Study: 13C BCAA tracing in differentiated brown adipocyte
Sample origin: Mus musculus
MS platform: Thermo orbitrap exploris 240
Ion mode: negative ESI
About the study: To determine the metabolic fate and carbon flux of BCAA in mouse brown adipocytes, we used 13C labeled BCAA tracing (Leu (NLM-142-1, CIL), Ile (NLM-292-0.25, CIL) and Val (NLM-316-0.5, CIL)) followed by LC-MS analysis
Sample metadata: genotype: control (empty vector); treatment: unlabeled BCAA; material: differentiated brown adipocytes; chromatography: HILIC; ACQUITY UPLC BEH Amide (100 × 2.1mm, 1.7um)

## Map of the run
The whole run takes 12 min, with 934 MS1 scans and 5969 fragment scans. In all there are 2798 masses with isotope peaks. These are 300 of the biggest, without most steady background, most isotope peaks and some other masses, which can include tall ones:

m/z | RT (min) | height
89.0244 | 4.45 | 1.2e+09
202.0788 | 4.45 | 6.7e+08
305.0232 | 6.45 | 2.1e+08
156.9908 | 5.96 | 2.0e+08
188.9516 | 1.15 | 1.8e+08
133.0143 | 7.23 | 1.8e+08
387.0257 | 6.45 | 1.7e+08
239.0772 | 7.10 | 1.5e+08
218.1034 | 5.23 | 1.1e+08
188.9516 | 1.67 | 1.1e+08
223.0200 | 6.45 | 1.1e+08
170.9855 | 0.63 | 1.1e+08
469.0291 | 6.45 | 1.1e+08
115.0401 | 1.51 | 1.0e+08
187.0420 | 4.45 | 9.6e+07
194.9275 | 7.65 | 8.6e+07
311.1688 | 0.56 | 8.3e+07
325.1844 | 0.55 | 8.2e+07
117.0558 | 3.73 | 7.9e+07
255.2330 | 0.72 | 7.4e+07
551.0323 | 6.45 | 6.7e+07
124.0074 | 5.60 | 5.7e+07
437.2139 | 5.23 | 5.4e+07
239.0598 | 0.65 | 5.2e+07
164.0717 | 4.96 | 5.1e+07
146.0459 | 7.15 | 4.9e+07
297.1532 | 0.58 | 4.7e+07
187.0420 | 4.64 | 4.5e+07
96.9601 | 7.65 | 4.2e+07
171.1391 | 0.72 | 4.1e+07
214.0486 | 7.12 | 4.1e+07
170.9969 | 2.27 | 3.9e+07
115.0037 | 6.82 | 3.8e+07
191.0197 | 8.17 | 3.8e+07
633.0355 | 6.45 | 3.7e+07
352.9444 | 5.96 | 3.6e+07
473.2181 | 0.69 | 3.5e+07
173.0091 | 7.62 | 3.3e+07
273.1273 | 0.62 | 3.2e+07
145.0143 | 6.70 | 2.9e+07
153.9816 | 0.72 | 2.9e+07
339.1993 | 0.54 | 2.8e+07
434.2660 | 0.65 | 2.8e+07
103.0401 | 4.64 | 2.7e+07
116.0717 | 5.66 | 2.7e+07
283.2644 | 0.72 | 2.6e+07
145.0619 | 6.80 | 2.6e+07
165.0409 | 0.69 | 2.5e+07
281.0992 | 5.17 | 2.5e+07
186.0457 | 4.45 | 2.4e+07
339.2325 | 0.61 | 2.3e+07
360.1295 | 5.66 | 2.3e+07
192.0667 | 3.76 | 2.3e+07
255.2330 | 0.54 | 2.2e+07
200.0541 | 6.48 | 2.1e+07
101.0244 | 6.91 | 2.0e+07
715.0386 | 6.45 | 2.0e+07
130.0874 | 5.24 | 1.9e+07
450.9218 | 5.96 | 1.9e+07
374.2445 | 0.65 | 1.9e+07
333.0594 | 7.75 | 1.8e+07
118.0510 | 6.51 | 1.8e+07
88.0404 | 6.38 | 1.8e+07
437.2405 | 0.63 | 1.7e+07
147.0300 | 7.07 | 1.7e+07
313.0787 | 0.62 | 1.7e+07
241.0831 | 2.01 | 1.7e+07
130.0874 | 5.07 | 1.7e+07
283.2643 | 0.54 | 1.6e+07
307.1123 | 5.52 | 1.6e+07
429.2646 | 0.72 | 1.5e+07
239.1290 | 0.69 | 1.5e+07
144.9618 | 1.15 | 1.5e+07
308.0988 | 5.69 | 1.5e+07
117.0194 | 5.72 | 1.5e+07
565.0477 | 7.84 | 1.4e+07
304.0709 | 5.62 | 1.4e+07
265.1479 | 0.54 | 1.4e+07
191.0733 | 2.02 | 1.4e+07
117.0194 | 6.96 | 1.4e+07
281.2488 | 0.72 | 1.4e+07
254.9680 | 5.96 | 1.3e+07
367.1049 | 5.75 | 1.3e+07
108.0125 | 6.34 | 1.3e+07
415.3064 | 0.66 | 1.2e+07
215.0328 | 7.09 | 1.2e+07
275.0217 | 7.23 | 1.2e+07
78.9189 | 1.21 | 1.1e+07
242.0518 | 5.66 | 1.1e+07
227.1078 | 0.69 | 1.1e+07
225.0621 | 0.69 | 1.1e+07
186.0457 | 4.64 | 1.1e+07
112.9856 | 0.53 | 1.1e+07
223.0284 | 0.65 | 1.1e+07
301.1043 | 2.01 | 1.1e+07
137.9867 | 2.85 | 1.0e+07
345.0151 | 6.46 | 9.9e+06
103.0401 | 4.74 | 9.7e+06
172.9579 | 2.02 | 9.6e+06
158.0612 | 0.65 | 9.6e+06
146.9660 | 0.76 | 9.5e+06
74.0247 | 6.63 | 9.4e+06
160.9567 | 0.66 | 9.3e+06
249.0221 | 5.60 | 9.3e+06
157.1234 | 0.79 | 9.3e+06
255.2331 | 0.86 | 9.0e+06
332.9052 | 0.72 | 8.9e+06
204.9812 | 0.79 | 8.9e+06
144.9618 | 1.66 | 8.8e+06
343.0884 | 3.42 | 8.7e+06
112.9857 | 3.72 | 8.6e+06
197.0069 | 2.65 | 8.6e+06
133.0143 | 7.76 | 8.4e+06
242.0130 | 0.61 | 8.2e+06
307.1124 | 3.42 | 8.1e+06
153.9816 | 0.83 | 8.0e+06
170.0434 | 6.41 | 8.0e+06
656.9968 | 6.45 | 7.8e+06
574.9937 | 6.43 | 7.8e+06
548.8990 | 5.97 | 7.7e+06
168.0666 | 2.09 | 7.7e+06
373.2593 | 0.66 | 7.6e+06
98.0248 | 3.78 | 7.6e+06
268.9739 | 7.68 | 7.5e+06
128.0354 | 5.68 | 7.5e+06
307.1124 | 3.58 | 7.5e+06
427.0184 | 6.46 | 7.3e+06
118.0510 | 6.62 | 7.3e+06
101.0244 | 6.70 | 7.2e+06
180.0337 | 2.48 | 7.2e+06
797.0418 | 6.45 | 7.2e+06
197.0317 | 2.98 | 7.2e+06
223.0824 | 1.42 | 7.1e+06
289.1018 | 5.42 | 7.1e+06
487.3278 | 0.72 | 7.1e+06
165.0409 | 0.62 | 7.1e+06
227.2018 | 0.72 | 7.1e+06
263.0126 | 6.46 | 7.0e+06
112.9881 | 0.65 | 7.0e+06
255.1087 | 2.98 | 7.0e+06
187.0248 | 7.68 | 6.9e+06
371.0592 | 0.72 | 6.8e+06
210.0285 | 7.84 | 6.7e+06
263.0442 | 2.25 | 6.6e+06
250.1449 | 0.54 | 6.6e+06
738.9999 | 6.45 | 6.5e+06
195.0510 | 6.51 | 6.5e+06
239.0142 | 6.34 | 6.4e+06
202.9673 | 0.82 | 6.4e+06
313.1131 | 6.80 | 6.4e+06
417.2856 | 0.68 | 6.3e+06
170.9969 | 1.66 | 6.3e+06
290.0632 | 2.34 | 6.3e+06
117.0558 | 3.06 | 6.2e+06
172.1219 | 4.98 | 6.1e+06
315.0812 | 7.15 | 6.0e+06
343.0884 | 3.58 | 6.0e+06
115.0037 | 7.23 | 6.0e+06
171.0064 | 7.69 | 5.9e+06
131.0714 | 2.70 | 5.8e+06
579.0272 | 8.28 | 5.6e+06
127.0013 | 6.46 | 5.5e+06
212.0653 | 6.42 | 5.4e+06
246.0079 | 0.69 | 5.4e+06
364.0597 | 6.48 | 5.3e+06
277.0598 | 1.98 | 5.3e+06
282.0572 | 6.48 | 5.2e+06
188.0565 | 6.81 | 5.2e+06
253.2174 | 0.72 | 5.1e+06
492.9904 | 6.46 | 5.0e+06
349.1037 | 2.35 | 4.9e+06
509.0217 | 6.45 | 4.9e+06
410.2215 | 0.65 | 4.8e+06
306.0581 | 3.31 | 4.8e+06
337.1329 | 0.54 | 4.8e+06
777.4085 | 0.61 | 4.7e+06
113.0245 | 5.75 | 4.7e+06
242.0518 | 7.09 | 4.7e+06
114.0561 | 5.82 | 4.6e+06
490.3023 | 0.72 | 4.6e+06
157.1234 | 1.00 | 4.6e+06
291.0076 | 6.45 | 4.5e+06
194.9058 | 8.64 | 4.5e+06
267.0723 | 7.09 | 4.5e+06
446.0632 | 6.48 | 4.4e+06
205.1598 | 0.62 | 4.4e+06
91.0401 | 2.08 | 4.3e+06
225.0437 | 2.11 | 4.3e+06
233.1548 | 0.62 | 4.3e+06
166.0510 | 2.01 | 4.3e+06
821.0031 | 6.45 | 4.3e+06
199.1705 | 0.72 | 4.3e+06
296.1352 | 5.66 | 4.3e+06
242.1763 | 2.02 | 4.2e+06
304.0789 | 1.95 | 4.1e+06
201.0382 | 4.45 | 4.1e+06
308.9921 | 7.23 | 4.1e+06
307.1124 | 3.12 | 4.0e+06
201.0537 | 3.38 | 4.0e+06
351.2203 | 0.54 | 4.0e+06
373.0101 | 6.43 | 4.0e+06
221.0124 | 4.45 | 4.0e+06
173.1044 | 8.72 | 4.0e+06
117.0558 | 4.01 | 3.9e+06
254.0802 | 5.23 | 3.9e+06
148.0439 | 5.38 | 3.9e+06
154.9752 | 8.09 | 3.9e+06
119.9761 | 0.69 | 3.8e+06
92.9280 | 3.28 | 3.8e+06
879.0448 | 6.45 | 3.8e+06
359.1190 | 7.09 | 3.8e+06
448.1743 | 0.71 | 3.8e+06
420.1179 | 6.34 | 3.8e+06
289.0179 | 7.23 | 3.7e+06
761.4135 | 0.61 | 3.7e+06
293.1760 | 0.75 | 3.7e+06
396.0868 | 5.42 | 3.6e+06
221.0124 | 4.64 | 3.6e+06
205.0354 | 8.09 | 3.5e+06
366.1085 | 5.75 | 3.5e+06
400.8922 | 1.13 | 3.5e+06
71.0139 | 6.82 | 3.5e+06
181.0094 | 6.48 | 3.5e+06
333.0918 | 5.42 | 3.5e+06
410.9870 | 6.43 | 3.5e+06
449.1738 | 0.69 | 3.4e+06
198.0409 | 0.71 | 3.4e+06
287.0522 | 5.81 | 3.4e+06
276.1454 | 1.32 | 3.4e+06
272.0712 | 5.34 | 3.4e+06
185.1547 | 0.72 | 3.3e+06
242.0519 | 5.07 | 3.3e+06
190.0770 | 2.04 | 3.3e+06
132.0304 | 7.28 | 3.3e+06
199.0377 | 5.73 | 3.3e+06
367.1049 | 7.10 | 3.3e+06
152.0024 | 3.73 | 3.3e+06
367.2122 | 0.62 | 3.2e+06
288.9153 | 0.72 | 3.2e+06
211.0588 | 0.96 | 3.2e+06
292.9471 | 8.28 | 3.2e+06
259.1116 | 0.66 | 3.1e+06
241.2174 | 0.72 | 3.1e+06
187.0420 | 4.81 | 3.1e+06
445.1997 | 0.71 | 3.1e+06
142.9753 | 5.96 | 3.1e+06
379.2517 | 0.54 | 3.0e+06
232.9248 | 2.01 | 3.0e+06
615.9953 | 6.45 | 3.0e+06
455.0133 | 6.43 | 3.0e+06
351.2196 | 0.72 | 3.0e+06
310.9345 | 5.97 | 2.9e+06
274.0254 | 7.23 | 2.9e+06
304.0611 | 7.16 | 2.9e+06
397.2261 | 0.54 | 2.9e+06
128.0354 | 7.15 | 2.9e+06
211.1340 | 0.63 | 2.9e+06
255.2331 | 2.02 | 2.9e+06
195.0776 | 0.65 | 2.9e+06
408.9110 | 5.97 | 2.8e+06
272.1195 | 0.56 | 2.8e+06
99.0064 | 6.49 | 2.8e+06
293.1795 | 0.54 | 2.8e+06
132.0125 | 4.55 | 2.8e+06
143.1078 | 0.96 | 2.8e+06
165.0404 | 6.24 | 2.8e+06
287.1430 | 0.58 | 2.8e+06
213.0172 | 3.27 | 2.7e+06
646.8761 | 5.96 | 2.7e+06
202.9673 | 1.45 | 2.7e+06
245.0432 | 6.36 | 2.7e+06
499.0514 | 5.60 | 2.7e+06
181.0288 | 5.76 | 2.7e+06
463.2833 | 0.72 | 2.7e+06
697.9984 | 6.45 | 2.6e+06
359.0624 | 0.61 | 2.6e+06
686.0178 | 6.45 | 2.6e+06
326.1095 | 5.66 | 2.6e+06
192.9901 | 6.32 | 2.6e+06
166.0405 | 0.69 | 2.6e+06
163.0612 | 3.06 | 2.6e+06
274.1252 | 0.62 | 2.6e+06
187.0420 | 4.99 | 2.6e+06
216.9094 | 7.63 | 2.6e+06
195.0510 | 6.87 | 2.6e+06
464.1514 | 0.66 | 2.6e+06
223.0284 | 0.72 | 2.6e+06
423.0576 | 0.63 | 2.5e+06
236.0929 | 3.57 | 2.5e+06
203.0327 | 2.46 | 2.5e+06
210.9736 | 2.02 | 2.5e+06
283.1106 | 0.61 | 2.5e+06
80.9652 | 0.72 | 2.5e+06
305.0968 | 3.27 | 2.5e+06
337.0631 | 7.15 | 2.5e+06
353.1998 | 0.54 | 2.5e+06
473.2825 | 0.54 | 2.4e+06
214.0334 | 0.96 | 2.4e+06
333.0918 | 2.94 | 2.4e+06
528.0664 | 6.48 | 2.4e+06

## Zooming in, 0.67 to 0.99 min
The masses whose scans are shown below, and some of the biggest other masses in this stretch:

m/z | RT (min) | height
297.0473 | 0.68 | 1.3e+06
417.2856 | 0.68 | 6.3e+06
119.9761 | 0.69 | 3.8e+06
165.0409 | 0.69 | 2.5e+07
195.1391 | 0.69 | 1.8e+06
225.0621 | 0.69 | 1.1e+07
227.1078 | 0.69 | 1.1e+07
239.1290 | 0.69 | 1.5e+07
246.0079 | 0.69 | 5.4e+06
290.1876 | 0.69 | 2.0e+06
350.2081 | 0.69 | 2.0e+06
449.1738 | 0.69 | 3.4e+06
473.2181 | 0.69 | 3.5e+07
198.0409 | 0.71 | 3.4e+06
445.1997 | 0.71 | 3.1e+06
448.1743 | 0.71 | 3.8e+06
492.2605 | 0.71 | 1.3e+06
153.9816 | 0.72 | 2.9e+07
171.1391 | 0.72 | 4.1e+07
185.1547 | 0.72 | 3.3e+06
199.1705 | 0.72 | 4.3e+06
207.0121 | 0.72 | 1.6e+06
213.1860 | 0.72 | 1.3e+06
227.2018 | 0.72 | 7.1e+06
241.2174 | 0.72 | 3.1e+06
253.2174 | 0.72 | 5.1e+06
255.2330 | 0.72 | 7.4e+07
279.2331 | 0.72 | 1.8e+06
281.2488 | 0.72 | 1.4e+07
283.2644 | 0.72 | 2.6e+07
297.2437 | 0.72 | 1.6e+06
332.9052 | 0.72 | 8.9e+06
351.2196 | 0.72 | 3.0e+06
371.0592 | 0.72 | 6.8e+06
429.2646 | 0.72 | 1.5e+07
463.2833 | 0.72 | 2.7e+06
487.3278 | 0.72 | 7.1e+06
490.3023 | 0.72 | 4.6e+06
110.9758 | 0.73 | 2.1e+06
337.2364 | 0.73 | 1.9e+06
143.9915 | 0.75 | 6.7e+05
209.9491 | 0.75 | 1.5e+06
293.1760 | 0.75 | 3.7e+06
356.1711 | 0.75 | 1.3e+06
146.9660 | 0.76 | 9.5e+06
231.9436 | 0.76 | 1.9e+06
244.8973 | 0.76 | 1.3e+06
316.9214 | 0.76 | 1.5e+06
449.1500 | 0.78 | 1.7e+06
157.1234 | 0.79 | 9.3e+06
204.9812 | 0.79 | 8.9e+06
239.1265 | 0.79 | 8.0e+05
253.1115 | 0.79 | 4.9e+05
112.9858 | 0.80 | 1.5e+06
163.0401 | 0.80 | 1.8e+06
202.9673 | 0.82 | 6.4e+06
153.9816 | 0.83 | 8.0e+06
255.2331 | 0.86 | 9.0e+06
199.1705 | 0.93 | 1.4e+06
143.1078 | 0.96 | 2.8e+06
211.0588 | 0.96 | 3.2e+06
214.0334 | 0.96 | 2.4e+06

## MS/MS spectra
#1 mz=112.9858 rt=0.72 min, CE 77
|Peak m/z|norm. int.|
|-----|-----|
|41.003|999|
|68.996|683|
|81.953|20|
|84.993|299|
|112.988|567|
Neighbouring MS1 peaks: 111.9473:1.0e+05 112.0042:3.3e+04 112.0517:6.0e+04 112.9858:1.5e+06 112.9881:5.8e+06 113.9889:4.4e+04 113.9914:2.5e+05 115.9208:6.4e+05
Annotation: Precursor loses CO2 to 68.996. Low-mass fragments fit 41.003 C2HO-.

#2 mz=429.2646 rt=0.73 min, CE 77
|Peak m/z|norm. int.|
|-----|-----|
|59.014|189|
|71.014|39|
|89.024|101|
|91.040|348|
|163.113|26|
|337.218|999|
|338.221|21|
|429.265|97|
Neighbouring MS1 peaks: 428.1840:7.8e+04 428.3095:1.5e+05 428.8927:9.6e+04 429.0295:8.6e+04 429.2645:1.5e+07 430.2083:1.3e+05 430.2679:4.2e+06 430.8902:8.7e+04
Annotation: Best ion formula, uncertain: C26H37O5-.
Assigned peaks:
- 429.265: precursor
- 337.218: C23H29O2- (C3H8O3 lost)
- 91.040: C3H7O3-
- 89.024: C3H5O3-
- 59.014: C2H3O2-

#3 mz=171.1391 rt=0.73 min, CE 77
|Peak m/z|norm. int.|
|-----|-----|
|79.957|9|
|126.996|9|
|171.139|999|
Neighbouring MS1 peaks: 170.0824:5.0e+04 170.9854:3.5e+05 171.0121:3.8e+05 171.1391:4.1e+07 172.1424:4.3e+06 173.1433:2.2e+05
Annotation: C10H19O2-; most likely C10H20O2 as [M-H]-. No structure assigned.

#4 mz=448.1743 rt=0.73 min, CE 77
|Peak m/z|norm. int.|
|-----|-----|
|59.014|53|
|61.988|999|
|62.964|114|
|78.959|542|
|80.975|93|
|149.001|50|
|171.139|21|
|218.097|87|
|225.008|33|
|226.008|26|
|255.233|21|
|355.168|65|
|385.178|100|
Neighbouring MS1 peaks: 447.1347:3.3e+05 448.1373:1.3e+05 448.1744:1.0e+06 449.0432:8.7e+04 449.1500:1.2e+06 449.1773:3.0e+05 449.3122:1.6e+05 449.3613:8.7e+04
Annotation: Level 4: C19H31NO9P-.
Assigned peaks:
- 355.168: C18H28O5P- (CH3NO4 lost)
- 218.097: C16H12N-
- 149.001: C4H6O4P-
- 80.975: H2O3P-
- 78.959: O3P-
- 59.014: C2H3O2-

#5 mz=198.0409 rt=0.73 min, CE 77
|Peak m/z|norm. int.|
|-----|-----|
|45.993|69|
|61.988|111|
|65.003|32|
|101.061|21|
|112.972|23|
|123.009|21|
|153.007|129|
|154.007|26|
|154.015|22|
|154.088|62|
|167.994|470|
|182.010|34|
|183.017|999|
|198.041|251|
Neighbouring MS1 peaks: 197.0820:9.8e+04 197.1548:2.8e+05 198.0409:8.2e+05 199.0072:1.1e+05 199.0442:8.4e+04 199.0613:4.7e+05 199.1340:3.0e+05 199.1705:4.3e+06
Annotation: Composition C8H8NO5-; not identified further.
Assigned peaks:
- 198.041: precursor
- 183.017: C7H5NO5-•

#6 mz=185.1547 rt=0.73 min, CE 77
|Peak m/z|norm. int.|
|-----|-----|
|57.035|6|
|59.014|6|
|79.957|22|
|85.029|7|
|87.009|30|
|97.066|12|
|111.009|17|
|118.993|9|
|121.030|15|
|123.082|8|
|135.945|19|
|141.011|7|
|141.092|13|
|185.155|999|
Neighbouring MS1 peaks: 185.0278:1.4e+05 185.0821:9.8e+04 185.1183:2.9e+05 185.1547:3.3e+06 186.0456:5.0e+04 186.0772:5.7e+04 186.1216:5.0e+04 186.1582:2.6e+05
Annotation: Composition C11H21O2-; not identified further. This scan alone may not settle the call.

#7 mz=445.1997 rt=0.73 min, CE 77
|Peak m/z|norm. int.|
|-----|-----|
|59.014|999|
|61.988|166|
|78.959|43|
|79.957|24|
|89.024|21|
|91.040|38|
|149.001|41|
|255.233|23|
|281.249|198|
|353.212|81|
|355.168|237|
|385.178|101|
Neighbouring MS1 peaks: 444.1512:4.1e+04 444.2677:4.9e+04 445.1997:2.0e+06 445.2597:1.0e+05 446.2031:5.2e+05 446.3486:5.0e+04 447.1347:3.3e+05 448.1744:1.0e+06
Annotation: Precursor ion composition C21H34O8P-; no structure assigned.
Assigned peaks:
- 385.178: C19H30O6P- (C2H4O2 lost)
- 355.168: C18H28O5P- (C3H6O3 lost)
- 281.249: C18H33O2-
- 149.001: C4H6O4P-
- 78.959: O3P-
- 59.014: C2H3O2-

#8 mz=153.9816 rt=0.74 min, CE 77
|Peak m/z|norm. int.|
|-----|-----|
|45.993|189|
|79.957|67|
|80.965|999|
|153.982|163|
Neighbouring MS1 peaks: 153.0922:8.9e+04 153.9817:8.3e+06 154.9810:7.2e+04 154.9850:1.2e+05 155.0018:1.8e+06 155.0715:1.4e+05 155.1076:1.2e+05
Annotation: [M-H]- of C2H5NO5S, probably 2-nitroethanesulfonic acid, O=[N+]([O-])CCS(=O)(=O)O. Likely class: Organic sulfonic acids and derivatives.
Assigned peaks:
- 153.982: precursor
- 80.965: HO3S- (C2H3NO2 lost)
Structure candidates for C2H5NO5S [M-H]-, most likely first:
- 2-nitroethanesulfonic acid, O=[N+]([O-])CCS(=O)(=O)O, p=0.80
- not listed, p=0.20

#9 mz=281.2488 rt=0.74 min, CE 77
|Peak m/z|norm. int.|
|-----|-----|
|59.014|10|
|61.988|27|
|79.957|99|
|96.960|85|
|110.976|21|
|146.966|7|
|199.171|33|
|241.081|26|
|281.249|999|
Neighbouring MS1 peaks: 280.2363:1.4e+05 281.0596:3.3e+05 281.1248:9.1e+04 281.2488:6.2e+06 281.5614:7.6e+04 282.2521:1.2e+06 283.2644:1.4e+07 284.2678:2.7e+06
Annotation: Composition C18H33O2-; not identified further.

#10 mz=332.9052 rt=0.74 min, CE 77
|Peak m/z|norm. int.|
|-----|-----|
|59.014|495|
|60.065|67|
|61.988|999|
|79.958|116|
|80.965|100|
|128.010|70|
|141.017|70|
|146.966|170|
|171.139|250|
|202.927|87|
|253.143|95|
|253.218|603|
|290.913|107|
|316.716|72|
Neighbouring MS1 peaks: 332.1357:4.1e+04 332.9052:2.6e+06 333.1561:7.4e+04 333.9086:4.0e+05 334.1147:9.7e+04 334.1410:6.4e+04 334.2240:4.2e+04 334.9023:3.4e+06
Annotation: Low-mass fragments fit 59.014 C2H3O2-.

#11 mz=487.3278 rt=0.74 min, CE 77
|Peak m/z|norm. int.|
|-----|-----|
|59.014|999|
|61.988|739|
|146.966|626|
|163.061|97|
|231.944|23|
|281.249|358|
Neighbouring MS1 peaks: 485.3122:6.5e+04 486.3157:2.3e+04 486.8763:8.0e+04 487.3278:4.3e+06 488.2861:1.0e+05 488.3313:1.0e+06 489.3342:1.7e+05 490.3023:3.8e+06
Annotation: Best ion formula, uncertain: C26H47O8-. Much of the strong signal is not assigned to this ion.

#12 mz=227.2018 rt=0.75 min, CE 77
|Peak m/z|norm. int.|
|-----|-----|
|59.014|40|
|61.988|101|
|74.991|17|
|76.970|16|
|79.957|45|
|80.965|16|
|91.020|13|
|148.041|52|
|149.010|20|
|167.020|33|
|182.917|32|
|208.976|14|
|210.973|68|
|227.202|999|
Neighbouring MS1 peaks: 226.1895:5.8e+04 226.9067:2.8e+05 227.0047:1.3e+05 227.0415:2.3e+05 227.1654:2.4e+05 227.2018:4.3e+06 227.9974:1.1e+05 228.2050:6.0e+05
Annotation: Composition C14H27O2-; not identified further.

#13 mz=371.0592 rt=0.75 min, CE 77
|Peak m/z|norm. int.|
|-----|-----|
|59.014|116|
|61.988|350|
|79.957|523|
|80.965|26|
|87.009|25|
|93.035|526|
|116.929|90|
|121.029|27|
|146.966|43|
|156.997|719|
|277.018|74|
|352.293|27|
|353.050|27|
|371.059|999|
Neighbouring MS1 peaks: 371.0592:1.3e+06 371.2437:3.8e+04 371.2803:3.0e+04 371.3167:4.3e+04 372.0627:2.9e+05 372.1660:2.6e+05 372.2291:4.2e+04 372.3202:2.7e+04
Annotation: Composition C19H15O6S-; not identified further.
Assigned peaks:
- 371.059: precursor
- 277.018: C13H9O5S- (C6H6O lost)
- 156.997: C6H5O3S-
- 93.035: C6H5O-
- 59.014: C2H3O2-

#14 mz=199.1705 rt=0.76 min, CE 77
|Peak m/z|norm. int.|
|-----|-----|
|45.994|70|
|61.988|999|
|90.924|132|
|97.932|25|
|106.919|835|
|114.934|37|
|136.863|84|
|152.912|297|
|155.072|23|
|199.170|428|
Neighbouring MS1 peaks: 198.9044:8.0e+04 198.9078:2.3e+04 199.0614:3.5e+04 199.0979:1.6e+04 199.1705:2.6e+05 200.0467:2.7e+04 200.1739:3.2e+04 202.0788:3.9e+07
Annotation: Comes out with scan 9, which has this ion among its fragments, so it may be a piece broken off in the ion source. Without that clue: Best ion formula, uncertain: C12H23O2-. Much of the strong signal is not assigned to this ion.

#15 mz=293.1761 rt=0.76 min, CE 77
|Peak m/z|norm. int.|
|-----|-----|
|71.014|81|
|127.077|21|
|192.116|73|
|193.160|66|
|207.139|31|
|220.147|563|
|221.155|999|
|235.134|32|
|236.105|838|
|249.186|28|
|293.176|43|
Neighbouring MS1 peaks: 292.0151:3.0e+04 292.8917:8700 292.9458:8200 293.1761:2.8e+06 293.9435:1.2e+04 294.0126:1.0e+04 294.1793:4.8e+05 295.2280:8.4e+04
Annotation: [M-H]- of C17H26O4; a weak lead is CC(C)(C)C1=CC(O)(CCC(=O)O)C=C(C(C)(C)C)C1=O or something close to it. Likely class: Prenol lipids.
Assigned peaks:
- 293.176: precursor
- 236.105: C13H16O4-•
- 221.155: C14H21O2- (C3H4O2 lost)
- 220.147: C14H20O2-•
- 193.160: C13H21O-
- 71.014: C3H3O2-
Structure candidates for C17H26O4 [M-H]-, most likely first:
- CC(C)(C)C1=CC(O)(CCC(=O)O)C=C(C(C)(C)C)C1=O, p=0.48
- 2-(3,5-ditert-butyl-4-hydroxyphenoxy)propanoic acid, CC(Oc1cc(C(C)(C)C)c(O)c(C(C)(C)C)c1)C(=O)O, p=0.10
- not listed, p=0.42

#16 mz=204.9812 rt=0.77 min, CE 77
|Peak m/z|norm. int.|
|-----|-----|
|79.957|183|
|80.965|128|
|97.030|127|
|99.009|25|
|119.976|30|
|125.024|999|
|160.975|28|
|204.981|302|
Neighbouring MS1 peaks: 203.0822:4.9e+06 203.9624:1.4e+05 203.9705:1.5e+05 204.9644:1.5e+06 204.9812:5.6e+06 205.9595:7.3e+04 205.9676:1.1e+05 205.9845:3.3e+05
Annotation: Best ion formula, uncertain: C6H5O6S-.
Assigned peaks:
- 204.981: precursor
- 125.024: C6H5O3- (SO3 lost)
- 97.030: C5H5O2-
- 80.965: HO3S-

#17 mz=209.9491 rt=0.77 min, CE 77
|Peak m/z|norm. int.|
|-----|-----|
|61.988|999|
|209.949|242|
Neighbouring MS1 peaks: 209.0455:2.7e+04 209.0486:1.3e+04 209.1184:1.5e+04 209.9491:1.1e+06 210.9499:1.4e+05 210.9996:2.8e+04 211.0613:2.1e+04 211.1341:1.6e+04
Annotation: Reads as inorganic or metal-containing ion. This scan alone may not settle the call.

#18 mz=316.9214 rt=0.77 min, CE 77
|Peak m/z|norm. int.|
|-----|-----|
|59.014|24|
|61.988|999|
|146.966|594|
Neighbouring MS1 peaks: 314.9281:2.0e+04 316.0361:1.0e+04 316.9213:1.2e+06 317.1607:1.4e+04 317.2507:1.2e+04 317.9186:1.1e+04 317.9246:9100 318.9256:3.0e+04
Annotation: Probably not a sample metabolite as such: salt cluster ion, N4O12Na3-.

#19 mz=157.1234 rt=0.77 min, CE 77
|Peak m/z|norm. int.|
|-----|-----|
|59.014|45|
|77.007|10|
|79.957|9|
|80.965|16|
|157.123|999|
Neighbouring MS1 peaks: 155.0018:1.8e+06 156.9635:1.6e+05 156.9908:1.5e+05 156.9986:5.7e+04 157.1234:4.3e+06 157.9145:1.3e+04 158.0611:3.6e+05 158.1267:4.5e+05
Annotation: C9H17O2-; most likely C9H18O2 as [M-H]-. No structure assigned.
Assigned peaks:
- 157.123: precursor
- 59.014: C2H3O2- (C7H14 lost)
Structure candidates for C9H18O2 [M-H]-, most likely first:
- 3,5,5-trimethyl-hexanoic acid, CC(CC(=O)O)CC(C)(C)C, p=0.17
- not listed, p=0.83

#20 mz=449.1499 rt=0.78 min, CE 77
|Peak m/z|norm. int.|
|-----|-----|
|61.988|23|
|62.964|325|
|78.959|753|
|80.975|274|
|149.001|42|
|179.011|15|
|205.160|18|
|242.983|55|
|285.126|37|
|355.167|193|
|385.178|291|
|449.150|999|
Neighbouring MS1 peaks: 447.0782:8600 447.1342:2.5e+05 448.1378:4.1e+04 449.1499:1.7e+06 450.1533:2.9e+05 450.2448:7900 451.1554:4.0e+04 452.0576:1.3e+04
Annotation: C19H31O8P2-; most likely C19H32O8P2 as [M-H]-. No structure assigned.
Assigned peaks:
- 449.150: precursor
- 355.167: C18H28O5P- (CH3O3P lost)
- 285.126: C14H22O4P-
- 242.983: C5H9O7P2-
- 149.001: C4H6O4P-
- 80.975: H2O3P-
- 78.959: O3P-

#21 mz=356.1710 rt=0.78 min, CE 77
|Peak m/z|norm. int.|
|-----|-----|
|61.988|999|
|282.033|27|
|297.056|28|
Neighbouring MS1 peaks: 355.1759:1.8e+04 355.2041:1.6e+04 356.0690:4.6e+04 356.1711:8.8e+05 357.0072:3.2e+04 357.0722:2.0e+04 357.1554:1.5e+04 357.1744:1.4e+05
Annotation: Comes out with scan 15, and the two masses fit one molecule, C17H26O4, as [M-H]- there and [M+NO3]- here. So this ion is probably C17H26NO7-.

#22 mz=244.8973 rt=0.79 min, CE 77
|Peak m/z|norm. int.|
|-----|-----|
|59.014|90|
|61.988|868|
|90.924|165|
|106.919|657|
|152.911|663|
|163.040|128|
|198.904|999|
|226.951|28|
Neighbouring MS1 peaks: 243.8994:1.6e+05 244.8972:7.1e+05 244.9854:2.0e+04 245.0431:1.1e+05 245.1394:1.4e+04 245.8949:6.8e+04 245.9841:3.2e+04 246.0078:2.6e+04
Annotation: Reads as inorganic or metal-containing ion.

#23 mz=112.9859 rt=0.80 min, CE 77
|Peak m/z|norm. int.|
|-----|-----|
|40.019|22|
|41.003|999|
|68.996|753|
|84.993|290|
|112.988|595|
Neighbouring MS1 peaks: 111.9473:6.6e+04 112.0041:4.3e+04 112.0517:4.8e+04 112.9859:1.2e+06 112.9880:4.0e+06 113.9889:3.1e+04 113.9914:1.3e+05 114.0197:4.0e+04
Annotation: Precursor loses CO2 to 68.996. Low-mass fragments fit 41.003 C2HO-.

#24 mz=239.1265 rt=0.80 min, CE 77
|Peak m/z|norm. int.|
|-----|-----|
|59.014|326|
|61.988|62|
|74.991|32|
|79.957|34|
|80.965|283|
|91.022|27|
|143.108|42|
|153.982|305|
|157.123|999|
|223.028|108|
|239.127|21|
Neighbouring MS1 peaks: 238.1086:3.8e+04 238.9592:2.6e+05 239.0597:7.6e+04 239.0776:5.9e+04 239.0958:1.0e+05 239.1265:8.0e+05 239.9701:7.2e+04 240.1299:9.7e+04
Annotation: Elutes with scan 19, and together they fit one molecule, C9H18O2, as [M-H]- there and [M-H+CH3COONa]- here. The ion is then C11H20NaO4-.
Assigned peaks:
- 239.127: precursor
- 157.123: C9H17O2- (C2H3NaO2 lost)
- 143.108: C8H15O2- (C3H5NaO2 lost)
- 59.014: C2H3O2-

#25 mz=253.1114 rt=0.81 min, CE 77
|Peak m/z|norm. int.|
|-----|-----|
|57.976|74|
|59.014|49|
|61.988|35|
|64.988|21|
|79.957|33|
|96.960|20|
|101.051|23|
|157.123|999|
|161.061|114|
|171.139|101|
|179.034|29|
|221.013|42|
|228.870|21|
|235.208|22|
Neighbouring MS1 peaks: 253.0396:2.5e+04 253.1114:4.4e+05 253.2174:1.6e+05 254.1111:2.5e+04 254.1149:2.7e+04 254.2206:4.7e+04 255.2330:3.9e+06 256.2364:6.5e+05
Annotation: Candidate ion formulas, none certain: C10H21O5S-, score 0.59. Top candidate: [M-H]- of C10H22O5S. Under C10H21O5S-: fragments: 171.139 C10H19O2-, 157.123 C9H17O2-, 59.014 C2H3O2-.

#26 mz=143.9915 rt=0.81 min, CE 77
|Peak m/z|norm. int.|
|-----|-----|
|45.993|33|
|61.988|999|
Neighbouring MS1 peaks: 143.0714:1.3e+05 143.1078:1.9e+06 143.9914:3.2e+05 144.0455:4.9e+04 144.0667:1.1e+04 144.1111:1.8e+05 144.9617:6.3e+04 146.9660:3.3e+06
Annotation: Probably not a sample metabolite as such: salt cluster ion, C2H3NO5Na-. This scan alone may not settle the call.

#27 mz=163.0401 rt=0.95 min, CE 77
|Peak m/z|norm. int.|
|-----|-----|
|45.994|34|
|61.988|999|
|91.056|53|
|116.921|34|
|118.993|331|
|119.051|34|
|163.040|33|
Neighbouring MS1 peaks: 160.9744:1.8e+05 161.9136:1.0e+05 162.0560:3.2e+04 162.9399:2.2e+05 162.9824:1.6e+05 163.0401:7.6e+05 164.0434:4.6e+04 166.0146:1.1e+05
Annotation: Composition C9H7O3-; not identified further. Much of the strong signal is not assigned to this ion.

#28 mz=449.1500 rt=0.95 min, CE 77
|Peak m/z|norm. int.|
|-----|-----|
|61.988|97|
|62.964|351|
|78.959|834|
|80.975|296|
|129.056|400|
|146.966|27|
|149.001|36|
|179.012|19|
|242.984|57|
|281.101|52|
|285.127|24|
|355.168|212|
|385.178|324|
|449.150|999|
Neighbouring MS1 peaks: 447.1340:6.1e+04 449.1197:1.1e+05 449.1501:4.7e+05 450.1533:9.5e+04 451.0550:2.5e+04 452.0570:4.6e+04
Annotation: Best ion formula, uncertain: C19H31O8P2-.
Assigned peaks:
- 449.150: precursor
- 355.168: C18H28O5P- (CH3O3P lost)
- 242.984: C5H9O7P2-
- 149.001: C4H6O4P-
- 129.056: C6H9O3-
- 80.975: H2O3P-
- 78.959: O3P-

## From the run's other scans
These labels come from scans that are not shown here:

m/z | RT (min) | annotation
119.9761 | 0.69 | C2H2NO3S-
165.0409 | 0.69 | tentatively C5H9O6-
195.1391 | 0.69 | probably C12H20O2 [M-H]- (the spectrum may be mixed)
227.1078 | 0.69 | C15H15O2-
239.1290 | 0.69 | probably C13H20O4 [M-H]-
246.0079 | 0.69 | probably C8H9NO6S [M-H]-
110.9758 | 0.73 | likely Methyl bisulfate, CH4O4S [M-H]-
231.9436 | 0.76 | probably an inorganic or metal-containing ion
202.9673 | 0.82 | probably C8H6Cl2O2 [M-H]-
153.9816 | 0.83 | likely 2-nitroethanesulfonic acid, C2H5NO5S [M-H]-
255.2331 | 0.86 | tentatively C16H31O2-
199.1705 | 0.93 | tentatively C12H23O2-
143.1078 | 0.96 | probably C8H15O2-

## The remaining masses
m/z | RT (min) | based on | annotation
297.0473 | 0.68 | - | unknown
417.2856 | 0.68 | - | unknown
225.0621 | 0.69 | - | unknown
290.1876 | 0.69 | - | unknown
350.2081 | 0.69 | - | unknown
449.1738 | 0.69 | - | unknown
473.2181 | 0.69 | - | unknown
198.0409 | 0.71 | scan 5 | C8H8NO5-
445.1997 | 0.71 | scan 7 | C21H34O8P-
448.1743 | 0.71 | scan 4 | C19H31NO9P-
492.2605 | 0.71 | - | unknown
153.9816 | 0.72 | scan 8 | likely 2-nitroethanesulfonic acid, C2H5NO5S [M-H]-
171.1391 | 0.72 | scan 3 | probably C10H20O2 [M-H]-
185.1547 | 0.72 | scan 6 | probably C11H21O2-
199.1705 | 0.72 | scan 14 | tentatively C12H23O2- (the spectrum may be mixed)
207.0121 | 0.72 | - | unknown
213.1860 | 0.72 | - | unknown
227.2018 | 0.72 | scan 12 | probably C14H27O2-
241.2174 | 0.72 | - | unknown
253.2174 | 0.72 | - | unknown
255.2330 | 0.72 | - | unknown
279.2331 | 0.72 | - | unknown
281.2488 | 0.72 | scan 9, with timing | C18H33O2-, probably an in-source fragment of the molecule that gives 487.3278 (tentatively C24H44O6)
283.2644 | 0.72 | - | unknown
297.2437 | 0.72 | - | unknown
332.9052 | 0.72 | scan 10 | unknown
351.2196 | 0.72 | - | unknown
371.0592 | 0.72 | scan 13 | C19H15O6S-
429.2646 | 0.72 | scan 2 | tentatively C26H37O5-
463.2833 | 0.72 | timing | probably [M+Cl]- of the molecule that gives 487.3278 (tentatively C24H44O6)
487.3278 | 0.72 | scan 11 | tentatively C26H47O8- (the spectrum may be mixed), which with 463.2833, 490.3023 and 281.2488 fits [M+CH3COO]- of C24H44O6
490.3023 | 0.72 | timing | probably [M+NO3]- of the molecule that gives 487.3278 (tentatively C24H44O6)
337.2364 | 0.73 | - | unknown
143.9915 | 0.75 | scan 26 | probably a salt cluster ion
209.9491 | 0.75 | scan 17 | probably an inorganic or metal-containing ion
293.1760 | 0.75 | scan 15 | tentatively CC(C)(C)C1=CC(O)(CCC(=O)O)C=C(C(C)(C)C)C1=O or an isomer, C17H26O4 [M-H]-, usually a lab contaminant
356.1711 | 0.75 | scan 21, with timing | probably [M+NO3]- of the molecule that gives 293.1760 (tentatively CC(C)(C)C1=CC(O)(CCC(=O)O)C=C(C(C)(C)C)C1=O or an isomer), usually a lab contaminant
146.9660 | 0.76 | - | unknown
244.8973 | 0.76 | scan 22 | probably an inorganic or metal-containing ion
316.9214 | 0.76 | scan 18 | probably a salt cluster ion
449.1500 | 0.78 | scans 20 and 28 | probably C19H32O8P2 [M-H]-
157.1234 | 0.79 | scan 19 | probably C9H18O2 [M-H]-
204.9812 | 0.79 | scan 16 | tentatively C6H5O6S-
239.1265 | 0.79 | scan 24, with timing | probably [M-H+CH3COONa]- of the molecule that gives 157.1234 (C9H18O2)
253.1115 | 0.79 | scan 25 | unknown
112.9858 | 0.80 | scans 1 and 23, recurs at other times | unknown (perhaps background, or a peak's tail)
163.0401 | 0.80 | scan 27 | probably C9H7O3- (the spectrum may be mixed)
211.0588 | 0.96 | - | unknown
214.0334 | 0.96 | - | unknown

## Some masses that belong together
- At 0.72 min, 4 masses probably come from one molecule, C24H44O6: 487.3278 [M+CH3COO]-, 463.2833 [M+Cl]-, 490.3023 [M+NO3]- and 281.2488 fragment.
- At 0.75 min, 2 masses probably come from one molecule, tentatively CC(C)(C)C1=CC(O)(CCC(=O)O)C=C(C(C)(C)C)C1=O or an isomer (C17H26O4), usually a lab contaminant: 293.1760 [M-H]- and 356.1711 [M+NO3]-.
- At 0.79 min, 2 masses probably come from one molecule, C9H18O2: 157.1234 [M-H]- and 239.1265 [M-H+CH3COONa]-.